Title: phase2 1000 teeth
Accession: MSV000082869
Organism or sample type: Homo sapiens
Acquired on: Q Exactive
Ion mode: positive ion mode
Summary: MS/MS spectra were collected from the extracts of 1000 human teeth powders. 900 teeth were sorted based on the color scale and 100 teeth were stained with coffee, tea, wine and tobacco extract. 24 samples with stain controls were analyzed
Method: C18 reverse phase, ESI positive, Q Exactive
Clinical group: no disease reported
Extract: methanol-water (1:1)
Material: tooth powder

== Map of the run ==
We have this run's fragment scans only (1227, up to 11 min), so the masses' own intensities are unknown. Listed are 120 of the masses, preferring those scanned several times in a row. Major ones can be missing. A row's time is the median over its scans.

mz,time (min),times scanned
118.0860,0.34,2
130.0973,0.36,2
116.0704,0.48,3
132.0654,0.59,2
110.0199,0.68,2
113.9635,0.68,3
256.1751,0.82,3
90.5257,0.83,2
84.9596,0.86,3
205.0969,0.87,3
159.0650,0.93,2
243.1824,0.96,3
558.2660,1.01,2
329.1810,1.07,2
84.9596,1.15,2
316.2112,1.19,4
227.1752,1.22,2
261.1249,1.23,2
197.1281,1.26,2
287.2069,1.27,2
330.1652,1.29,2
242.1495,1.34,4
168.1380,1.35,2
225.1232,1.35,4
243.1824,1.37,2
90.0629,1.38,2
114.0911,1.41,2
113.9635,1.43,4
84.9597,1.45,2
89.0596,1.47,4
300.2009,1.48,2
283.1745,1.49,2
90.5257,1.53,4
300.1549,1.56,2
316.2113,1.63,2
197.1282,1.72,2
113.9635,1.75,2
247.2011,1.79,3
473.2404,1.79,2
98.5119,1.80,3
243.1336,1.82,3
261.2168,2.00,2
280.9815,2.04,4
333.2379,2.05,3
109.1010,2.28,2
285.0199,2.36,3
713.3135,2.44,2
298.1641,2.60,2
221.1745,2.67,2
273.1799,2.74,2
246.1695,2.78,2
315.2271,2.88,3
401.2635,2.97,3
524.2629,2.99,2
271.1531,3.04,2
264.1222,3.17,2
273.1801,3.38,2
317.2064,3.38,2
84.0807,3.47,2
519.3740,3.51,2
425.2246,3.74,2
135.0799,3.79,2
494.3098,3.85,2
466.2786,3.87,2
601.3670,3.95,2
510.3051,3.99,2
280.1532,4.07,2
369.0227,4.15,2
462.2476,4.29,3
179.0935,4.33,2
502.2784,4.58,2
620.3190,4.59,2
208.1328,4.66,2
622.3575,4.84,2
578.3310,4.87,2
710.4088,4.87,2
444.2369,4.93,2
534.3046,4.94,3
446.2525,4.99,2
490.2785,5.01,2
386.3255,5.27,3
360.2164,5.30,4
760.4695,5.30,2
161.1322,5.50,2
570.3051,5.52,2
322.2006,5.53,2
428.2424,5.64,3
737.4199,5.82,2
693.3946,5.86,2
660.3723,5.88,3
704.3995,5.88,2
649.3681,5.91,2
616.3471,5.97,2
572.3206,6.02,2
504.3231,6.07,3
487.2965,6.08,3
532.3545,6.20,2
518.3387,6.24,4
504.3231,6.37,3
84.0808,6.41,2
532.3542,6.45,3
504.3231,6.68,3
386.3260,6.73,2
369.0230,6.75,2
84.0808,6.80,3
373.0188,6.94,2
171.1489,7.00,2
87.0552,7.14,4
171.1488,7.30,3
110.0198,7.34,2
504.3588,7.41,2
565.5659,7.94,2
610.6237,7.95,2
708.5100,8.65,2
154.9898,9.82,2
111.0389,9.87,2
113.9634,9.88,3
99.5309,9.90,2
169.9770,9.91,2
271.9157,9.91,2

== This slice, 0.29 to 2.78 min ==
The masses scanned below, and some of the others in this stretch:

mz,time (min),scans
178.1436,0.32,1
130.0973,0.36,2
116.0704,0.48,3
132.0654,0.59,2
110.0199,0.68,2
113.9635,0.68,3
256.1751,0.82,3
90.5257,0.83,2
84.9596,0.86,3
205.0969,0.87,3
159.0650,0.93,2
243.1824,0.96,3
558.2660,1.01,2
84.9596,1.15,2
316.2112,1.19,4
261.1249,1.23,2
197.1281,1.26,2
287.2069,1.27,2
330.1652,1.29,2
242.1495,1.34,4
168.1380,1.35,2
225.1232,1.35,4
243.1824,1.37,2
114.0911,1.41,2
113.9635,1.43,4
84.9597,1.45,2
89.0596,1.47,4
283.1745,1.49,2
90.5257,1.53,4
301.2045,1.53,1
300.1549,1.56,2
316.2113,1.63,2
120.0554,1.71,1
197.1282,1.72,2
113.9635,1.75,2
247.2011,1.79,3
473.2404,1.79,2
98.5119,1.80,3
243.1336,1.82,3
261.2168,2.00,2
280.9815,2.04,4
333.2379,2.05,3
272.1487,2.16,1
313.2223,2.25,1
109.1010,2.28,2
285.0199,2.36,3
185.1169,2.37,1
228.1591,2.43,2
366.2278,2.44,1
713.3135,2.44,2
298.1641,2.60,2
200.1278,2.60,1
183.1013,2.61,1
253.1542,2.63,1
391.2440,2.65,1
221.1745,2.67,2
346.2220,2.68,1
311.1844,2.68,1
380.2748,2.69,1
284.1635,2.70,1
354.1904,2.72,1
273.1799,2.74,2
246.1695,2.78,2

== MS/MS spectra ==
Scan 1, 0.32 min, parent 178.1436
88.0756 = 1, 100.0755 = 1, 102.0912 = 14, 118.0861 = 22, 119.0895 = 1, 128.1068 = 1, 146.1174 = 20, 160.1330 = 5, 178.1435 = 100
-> Tentatively 2-[2-hydroxyethyl(3-methoxypropyl)amino]ethanol, COCCCN(CCO)CCO (C8H19NO3, [M+H]+). Confidence 0.63. Likely class: Organonitrogen compounds.
Ranked candidates for C8H19NO3 [M+H]+:
  2-[2-hydroxyethyl(3-methoxypropyl)amino]ethanol, COCCCN(CCO)CCO 0.63
  not listed 0.37
Peak assignments:
  m/z 88.0756 C4H10NO+ (loss of C4H10O2)
  m/z 100.0755 C5H10NO+
  m/z 102.0912 C5H12NO+ (loss of C3H8O2)
  m/z 118.0861 C5H12NO2+ (loss of C3H8O)
  m/z 128.1068 C7H14NO+
  m/z 146.1174 C7H16NO2+ (loss of CH4O)
  m/z 160.1330 C8H18NO2+ (loss of H2O)
  m/z 178.1435 precursor

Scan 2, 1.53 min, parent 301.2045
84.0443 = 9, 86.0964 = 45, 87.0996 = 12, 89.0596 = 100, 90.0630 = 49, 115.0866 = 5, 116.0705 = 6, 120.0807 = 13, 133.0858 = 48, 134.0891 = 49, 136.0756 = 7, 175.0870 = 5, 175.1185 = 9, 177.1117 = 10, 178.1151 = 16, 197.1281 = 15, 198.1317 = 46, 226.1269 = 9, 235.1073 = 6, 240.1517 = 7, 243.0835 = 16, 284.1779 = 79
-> Ion formula C12H30NO7+; adduct and structure open. What was isolated is the M+1 isotope of that ion.

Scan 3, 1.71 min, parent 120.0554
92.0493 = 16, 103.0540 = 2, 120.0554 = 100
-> Ion formula C6H6N3+; adduct and structure open.

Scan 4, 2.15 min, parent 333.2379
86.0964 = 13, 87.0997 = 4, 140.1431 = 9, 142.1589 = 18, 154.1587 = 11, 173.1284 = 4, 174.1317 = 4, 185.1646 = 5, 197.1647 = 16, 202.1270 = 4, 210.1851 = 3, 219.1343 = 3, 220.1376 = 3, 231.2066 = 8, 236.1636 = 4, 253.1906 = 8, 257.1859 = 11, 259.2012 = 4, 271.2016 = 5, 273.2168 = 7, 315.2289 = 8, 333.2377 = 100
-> Likely formula C16H32N2O5 ([M+H]+, ion C16H33N2O5+). Confidence 0.84.
Peak assignments:
  m/z 86.0964 C5H12N+
  m/z 140.1431 C9H18N+
  m/z 142.1589 C9H20N+
  m/z 154.1587 C10H20N+
  m/z 173.1284 C8H17N2O2+
  m/z 185.1646 C10H21N2O+
  m/z 197.1647 C11H21N2O+
  m/z 210.1851 C13H24NO+
  m/z 219.1343 C9H19N2O4+
  m/z 231.2066 C12H27N2O2+
  m/z 236.1636 C14H22NO2+
  m/z 253.1906 C14H25N2O2+
  m/z 257.1859 C13H25N2O3+ (loss of C3H8O2)
  m/z 259.2012 C13H27N2O3+ (loss of C3H6O2)
  m/z 271.2016 C14H27N2O3+ (loss of C2H6O2)
  m/z 273.2168 C14H29N2O3+ (loss of C2H4O2)
  m/z 333.2377 precursor

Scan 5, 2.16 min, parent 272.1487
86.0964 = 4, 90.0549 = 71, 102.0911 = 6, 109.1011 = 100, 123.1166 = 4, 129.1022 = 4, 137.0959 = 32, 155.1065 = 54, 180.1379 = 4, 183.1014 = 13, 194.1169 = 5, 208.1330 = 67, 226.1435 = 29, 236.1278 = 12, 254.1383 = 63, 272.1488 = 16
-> Tentatively CC(NC(=O)C1CCC(C)(C(=O)O)C1(C)C)C(=O)O or a related isomer (C13H21NO5, [M+H]+). Confidence 0.50. Likely class: Carboxylic acids and derivatives.
Ranked candidates for C13H21NO5 [M+H]+:
  CC(NC(=O)C1CCC(C)(C(=O)O)C1(C)C)C(=O)O 0.31
  not listed 0.69
Peak assignments:
  m/z 86.0964 C5H12N+
  m/z 90.0549 C3H8NO2+
  m/z 102.0911 C5H12NO+
  m/z 109.1011 C8H13+
  m/z 123.1166 C9H15+
  m/z 137.0959 C9H13O+
  m/z 155.1065 C9H15O2+
  m/z 180.1379 C11H18NO+ (loss of C2H4O4)
  m/z 183.1014 C10H15O3+ (loss of C3H7NO2)
  m/z 194.1169 C11H16NO2+ (loss of C2H6O3)
  m/z 208.1330 C12H18NO2+ (loss of CH2O2 + H2O)
  m/z 226.1435 C12H20NO3+ (loss of CH2O2)
  m/z 236.1278 C13H18NO3+ (loss of 2 H2O)
  m/z 254.1383 C13H20NO4+ (loss of H2O)
  m/z 272.1488 precursor

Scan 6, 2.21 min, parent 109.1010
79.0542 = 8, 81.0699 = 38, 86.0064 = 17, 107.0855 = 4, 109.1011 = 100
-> Ion formula C8H13+; adduct and structure open. Confidence 1.00.
Ranked candidates for C8H14O [M+H-H2O]+:
  bicyclo[4.2.0]octan-1-ol, OC12CCCCC1CC2 0.07
  1-prop-1-enylcyclopentan-1-ol, CC=CC1(O)CCCC1 0.03
  not listed 0.90
Peak assignments:
  m/z 79.0542 C6H7+ (loss of C2H6)
  m/z 81.0699 C6H9+ (loss of C2H4)
  m/z 109.1011 precursor

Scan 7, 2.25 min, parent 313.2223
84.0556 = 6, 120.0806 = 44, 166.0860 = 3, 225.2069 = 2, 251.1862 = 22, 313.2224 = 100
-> Tentative formulas, best first: C15H29N4O3+, score 0.82. Top candidate: [M+H]+ of C15H28N4O3. If C15H29N4O3+: peaks explained: 251.1862 C13H23N4O+, 225.2069 C12H25N4+, 166.0860 C9H12NO2+, 120.0806 C8H10N+, 84.0556 C3H6N3+.

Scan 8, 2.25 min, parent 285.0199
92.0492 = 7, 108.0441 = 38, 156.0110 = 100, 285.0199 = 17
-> Sulfachloropyridazine, C10H9ClN4O2S, [M+H]+, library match (level 2). SMILES Clc1ccc(NS(=O)(=O)c2ccc(N)cc2)nn1. Belongs to Benzene and substituted derivatives.
Peak assignments:
  m/z 92.0492 C6H6N+ from *c1ccc(N)cc1
  m/z 108.0441 C6H6NO+
  m/z 156.0110 C6H6NO2S+ from *S(=O)(=O)c1ccc(N)cc1
  m/z 285.0199 precursor

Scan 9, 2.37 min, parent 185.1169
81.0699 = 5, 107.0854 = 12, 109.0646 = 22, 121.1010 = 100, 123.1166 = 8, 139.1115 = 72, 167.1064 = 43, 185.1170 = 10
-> Ion formula C10H17O3+; adduct and structure open. Confidence 1.00.
Peak assignments:
  m/z 81.0699 C6H9+
  m/z 107.0854 C8H11+ (loss of C2H6O3)
  m/z 109.0646 C7H9O+ (loss of C3H8O2)
  m/z 121.1010 C9H13+ (loss of CH2O2 + H2O)
  m/z 123.1166 C9H15+ (loss of CH2O3)
  m/z 139.1115 C9H15O+ (loss of CH2O2)
  m/z 167.1064 C10H15O2+ (loss of H2O)
  m/z 185.1170 precursor

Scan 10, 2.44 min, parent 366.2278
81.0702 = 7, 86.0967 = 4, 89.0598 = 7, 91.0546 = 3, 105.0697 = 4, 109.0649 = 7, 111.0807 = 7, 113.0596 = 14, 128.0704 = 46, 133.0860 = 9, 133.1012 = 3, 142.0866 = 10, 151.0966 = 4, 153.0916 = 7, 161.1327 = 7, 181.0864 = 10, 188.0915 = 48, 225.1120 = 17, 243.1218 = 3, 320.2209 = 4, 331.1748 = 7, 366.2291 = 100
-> Tentative composition C20H32NO5+. Confidence 0.58.
Peak assignments:
  m/z 81.0702 C6H9+
  m/z 86.0967 C5H12N+
  m/z 91.0546 C7H7+
  m/z 105.0697 C8H9+
  m/z 109.0649 C7H9O+
  m/z 111.0807 C7H11O+
  m/z 113.0596 C6H9O2+
  m/z 128.0704 C6H10NO2+
  m/z 133.1012 C10H13+
  m/z 142.0866 C7H12NO2+
  m/z 151.0966 C6H15O4+
  m/z 153.0916 C9H13O2+
  m/z 161.1327 C12H17+
  m/z 181.0864 C10H13O3+
  m/z 188.0915 C8H14NO4+
  m/z 225.1120 C12H17O4+
  m/z 243.1218 C12H19O5+
  m/z 320.2209 C19H30NO3+ (loss of CH2O2)
  m/z 366.2291 precursor

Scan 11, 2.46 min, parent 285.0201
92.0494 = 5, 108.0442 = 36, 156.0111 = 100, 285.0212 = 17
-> Level 2: Sulfachloropyridazine | C10H9ClN4O2S | [M+H]+ | Nc1ccc(S(=O)(=O)Nc2ccc(Cl)nn2)cc1.
Peak assignments:
  m/z 92.0494 C6H6N+ from *c1ccc(N)cc1
  m/z 108.0442 C6H6NO+
  m/z 156.0111 C6H6NO2S+ from *S(=O)(=O)c1ccc(N)cc1
  m/z 285.0212 precursor

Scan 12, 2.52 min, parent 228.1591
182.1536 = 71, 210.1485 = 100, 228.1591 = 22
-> Likely formula C12H21NO3 ([M+H]+, ion C12H22NO3+). Confidence 0.94.
Peak assignments:
  m/z 182.1536 C11H20NO+ (loss of CH2O2)
  m/z 210.1485 C12H20NO2+ (loss of H2O)
  m/z 228.1591 precursor

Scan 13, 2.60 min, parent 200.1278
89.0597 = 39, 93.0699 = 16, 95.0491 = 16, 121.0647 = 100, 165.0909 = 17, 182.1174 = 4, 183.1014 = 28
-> Tentatively 2-(2-phenoxyethoxy)ethanol, OCCOCCOc1ccccc1 (C10H14O3, [M+NH4]+). Confidence 0.66.
Ranked candidates for C10H14O3 [M+NH4]+:
  2-(2-phenoxyethoxy)ethanol, OCCOCCOc1ccccc1 0.66
  not listed 0.34
Peak assignments:
  m/z 89.0597 C4H9O2+
  m/z 93.0699 C7H9+
  m/z 95.0491 C6H7O+
  m/z 121.0647 C8H9O+
  m/z 165.0909 C10H13O2+ (loss of H2O + NH3)
  m/z 182.1174 C10H16NO2+ (loss of H2O)
  m/z 183.1014 C10H15O3+ (loss of NH3)

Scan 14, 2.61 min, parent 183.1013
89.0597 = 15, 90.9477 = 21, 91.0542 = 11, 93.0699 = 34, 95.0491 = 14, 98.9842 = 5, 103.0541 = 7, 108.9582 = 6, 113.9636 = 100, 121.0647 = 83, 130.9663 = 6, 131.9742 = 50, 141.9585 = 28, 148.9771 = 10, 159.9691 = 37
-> Appears at about the same time as scan 13, and the two masses fit one molecule, C10H14O3, as [M+NH4]+ there and [M+H]+ here. The ion is then C10H15O3+.

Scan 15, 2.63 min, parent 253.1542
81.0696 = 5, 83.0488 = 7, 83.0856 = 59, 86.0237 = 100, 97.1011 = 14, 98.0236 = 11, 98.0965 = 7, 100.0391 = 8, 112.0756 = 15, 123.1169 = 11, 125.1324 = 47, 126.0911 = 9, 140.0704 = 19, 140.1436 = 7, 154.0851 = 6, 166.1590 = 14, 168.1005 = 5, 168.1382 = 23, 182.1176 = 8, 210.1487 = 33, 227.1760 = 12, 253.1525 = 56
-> Precursor loses HNCO to 210.1487. Tentative formulas, best first: C13H21N2O3+, score 0.65. Top candidate: [M+H]+ of C13H20N2O3. If C13H21N2O3+: peaks explained: 210.1487 C12H20NO2+, 182.1176 C10H16NO2+, 168.1382 C10H18NO+, 166.1590 C11H20N+, 154.0851 C8H12NO2+, 140.1436 C9H18N+, 140.0704 C7H10NO2+, 126.0911 C7H12NO+, 125.1324 C9H17+, 123.1169 C9H15+, 112.0756 C6H10NO+, 100.0391 C4H6NO2+, 98.0965 C6H12N+, 98.0236 C4H4NO2+, 97.1011 C7H13+, 86.0237 C3H4NO2+, 83.0856 C6H11+, 83.0488 C5H7O+, 81.0696 C6H9+.

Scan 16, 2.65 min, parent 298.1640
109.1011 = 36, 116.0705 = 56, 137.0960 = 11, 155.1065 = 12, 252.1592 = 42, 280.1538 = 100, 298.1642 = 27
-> Likely formula C15H23NO5 ([M+H]+, ion C15H24NO5+). Confidence 0.99. Likely class: Carboxylic acids and derivatives.
Ranked candidates for C15H23NO5 [M+H]+:
  CC1(C(=O)N2CCCC2C(=O)O)CCC(C(=O)O)C1(C)C 0.15
  CC1(C(=O)O)CCC(C(=O)N2CCCC2C(=O)O)C1(C)C (in silico) 0.13
  not listed 0.72
Peak assignments:
  m/z 109.1011 C8H13+
  m/z 116.0705 C5H10NO2+
  m/z 137.0960 C9H13O+
  m/z 155.1065 C9H15O2+
  m/z 252.1592 C14H22NO3+ (loss of CH2O2)
  m/z 280.1538 C15H22NO4+ (loss of H2O)
  m/z 298.1642 precursor

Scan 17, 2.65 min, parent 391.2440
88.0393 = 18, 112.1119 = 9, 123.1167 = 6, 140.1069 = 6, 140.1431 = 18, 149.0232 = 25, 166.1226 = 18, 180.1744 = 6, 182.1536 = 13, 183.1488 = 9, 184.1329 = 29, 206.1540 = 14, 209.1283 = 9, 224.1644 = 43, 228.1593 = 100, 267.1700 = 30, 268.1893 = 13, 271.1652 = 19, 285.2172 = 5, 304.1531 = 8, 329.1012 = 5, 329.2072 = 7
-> Fragments with one fitting formula: 166.1226 C10H16NO+, 140.1431 C9H18N+, 140.1069 C8H14NO+, 123.1167 C9H15+, 112.1119 C7H14N+, 88.0393 C3H6NO2+. Tentative formulas, best first: C18H35N2O7+, score 0.14.

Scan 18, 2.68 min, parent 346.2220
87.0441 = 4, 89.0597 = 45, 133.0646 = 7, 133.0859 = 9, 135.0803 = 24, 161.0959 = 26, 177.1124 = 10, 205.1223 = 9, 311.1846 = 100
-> Likely formula C17H28O6 ([M+NH4]+, ion C17H32NO6+). Confidence 0.90.
Peak assignments:
  m/z 87.0441 C4H7O2+
  m/z 89.0597 C4H9O2+
  m/z 133.0646 C9H9O+
  m/z 133.0859 C6H13O3+
  m/z 135.0803 C9H11O+
  m/z 161.0959 C11H13O+
  m/z 177.1124 C8H17O4+
  m/z 311.1846 C17H27O5+ (loss of H2O + NH3)

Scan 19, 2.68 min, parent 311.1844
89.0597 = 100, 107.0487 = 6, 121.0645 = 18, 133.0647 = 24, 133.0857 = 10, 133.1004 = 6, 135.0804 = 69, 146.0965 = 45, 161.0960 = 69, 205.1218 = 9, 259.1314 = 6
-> Comes out with scan 18, and the two masses fit one molecule, C17H28O6, as [M+NH4]+ there and [M+H-H2O]+ here. So this ion is probably C17H27O5+.
Peak assignments:
  m/z 107.0487 C7H7O+
  m/z 121.0645 C8H9O+
  m/z 133.0647 C9H9O+
  m/z 133.1004 C10H13+
  m/z 135.0804 C9H11O+
  m/z 161.0960 C11H13O+
  m/z 205.1218 C13H17O2+

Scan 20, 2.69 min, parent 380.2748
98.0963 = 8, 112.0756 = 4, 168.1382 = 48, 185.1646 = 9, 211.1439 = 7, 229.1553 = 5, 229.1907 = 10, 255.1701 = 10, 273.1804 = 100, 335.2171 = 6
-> Fragments with one fitting formula: 168.1382 C10H18NO+, 98.0963 C6H12N+.

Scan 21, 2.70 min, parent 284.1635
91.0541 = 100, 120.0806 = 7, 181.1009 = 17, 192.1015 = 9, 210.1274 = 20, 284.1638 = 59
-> Likely 3-(dibenzylamino)-2-methylpropanoic acid, CC(CN(Cc1ccccc1)Cc1ccccc1)C(=O)O (C18H21NO2, [M+H]+). Confidence 0.72. Likely class: Benzene and substituted derivatives.
Ranked candidates for C18H21NO2 [M+H]+:
  3-(dibenzylamino)-2-methylpropanoic acid, CC(CN(Cc1ccccc1)Cc1ccccc1)C(=O)O 0.72
  not listed 0.28
Peak assignments:
  m/z 91.0541 C7H7+ benzyl/tropylium
  m/z 120.0806 C8H10N+
  m/z 181.1009 C14H13+
  m/z 192.1015 C11H14NO2+ from *N(Cc1ccccc1)CC(C)C(=O)O
  m/z 210.1274 C15H16N+ from *CN(Cc1ccccc1)Cc1ccccc1
  m/z 284.1638 precursor

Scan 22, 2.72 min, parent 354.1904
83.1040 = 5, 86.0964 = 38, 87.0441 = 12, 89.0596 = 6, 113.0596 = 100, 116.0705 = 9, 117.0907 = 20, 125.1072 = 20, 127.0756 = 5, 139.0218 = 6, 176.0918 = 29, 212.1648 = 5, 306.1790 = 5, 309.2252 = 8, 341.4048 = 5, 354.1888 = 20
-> Tentative composition C18H28NO6+. Confidence 0.64.
Ranked candidates for C18H27NO6 [M+H]+:
  C=C(C)C(=O)OCCN(CCOC(=O)C(=C)C)CCOC(=O)C(=C)C 0.46
  not listed 0.54
Peak assignments:
  m/z 86.0964 C5H12N+
  m/z 87.0441 C4H7O2+
  m/z 89.0596 C4H9O2+
  m/z 113.0596 C6H9O2+
  m/z 116.0705 C5H10NO2+
  m/z 117.0907 C6H13O2+
  m/z 127.0756 C7H11O2+
  m/z 176.0918 C7H14NO4+
  m/z 212.1648 C12H22NO2+
  m/z 354.1888 precursor

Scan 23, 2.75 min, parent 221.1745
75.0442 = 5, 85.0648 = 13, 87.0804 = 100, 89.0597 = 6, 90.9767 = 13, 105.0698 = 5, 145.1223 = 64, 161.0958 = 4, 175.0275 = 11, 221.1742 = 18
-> Likely formula C11H24O4 ([M+H]+, ion C11H25O4+). Confidence 0.95. Likely class: Organooxygen compounds.
Peak assignments:
  m/z 75.0442 C3H7O2+
  m/z 85.0648 C5H9O+
  m/z 87.0804 C5H11O+
  m/z 89.0597 C4H9O2+
  m/z 105.0698 C8H9+
  m/z 145.1223 C8H17O2+ (loss of C3H8O2)
  m/z 221.1742 precursor

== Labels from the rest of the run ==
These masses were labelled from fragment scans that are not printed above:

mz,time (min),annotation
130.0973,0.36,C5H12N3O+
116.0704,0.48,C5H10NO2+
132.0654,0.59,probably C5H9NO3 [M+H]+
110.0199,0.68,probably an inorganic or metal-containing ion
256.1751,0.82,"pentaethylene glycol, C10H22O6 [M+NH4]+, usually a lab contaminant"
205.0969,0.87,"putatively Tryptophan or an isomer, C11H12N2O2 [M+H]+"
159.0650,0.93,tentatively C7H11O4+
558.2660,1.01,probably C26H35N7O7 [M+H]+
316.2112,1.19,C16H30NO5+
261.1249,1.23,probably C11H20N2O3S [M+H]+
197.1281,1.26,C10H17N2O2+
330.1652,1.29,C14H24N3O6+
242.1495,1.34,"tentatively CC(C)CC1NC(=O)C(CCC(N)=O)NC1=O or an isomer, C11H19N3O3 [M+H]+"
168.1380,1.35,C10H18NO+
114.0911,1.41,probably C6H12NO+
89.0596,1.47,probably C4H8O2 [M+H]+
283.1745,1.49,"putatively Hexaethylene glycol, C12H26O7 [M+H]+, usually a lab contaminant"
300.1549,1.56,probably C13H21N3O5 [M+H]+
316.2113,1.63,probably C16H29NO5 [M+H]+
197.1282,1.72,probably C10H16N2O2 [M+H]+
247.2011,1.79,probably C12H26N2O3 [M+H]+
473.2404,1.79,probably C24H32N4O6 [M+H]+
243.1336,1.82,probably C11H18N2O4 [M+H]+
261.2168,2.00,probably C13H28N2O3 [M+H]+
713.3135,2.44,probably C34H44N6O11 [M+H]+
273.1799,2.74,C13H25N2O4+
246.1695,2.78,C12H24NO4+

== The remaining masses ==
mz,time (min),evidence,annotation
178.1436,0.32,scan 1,"tentatively 2-[2-hydroxyethyl(3-methoxypropyl)amino]ethanol, C8H19NO3 [M+H]+"
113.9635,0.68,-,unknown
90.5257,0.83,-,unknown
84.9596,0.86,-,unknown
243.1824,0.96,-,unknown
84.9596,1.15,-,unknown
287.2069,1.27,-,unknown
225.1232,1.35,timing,probably [M+H-NH3]+ of the molecule that gives 242.1495 (tentatively CC(C)CC1NC(=O)C(CCC(N)=O)NC1=O or an isomer)
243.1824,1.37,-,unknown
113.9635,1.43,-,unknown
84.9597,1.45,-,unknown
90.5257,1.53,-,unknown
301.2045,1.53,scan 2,perhaps an isotope peak of C12H30NO7+
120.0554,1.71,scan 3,probably C6H6N3+
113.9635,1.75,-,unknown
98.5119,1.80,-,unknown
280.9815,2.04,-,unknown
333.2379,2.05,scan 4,probably C16H32N2O5 [M+H]+
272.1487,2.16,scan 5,"tentatively CC(NC(=O)C1CCC(C)(C(=O)O)C1(C)C)C(=O)O or an isomer, C13H21NO5 [M+H]+"
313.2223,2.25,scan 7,unknown
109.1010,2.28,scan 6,C8H13+
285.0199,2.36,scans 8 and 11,"putatively Sulfachloropyridazine, C10H9ClN4O2S [M+H]+, often an added standard"
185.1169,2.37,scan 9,C10H17O3+
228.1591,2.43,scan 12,probably C12H21NO3 [M+H]+
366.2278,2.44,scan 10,tentatively C20H32NO5+
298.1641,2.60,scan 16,probably C15H23NO5 [M+H]+
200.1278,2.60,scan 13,"tentatively 2-(2-phenoxyethoxy)ethanol, C10H14O3 [M+NH4]+, usually a lab contaminant"
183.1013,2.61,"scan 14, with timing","probably [M+H]+ of the molecule that gives 200.1278 (tentatively 2-(2-phenoxyethoxy)ethanol), usually a lab contaminant"
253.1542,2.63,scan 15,unknown
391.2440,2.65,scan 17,unknown
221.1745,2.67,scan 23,probably C11H24O4 [M+H]+
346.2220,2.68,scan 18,probably C17H28O6 [M+NH4]+
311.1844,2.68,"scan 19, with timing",probably [M+H-H2O]+ of the molecule that gives 346.2220 (C17H28O6)
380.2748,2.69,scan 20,unknown
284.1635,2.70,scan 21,"likely 3-(dibenzylamino)-2-methylpropanoic acid, C18H21NO2 [M+H]+"
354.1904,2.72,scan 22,tentatively C18H28NO6+

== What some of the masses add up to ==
- At 1.34 min, 2 masses probably come from one molecule, tentatively CC(C)CC1NC(=O)C(CCC(N)=O)NC1=O or an isomer (C11H19N3O3): 242.1495 [M+H]+ and 225.1232 [M+H-NH3]+.
- At 2.60 min, 2 masses probably come from one molecule, tentatively 2-(2-phenoxyethoxy)ethanol (C10H14O3), usually a lab contaminant: 200.1278 [M+NH4]+ and 183.1013 [M+H]+.
- At 2.68 min, 2 masses probably come from one molecule, C17H28O6: 346.2220 [M+NH4]+ and 311.1844 [M+H-H2O]+.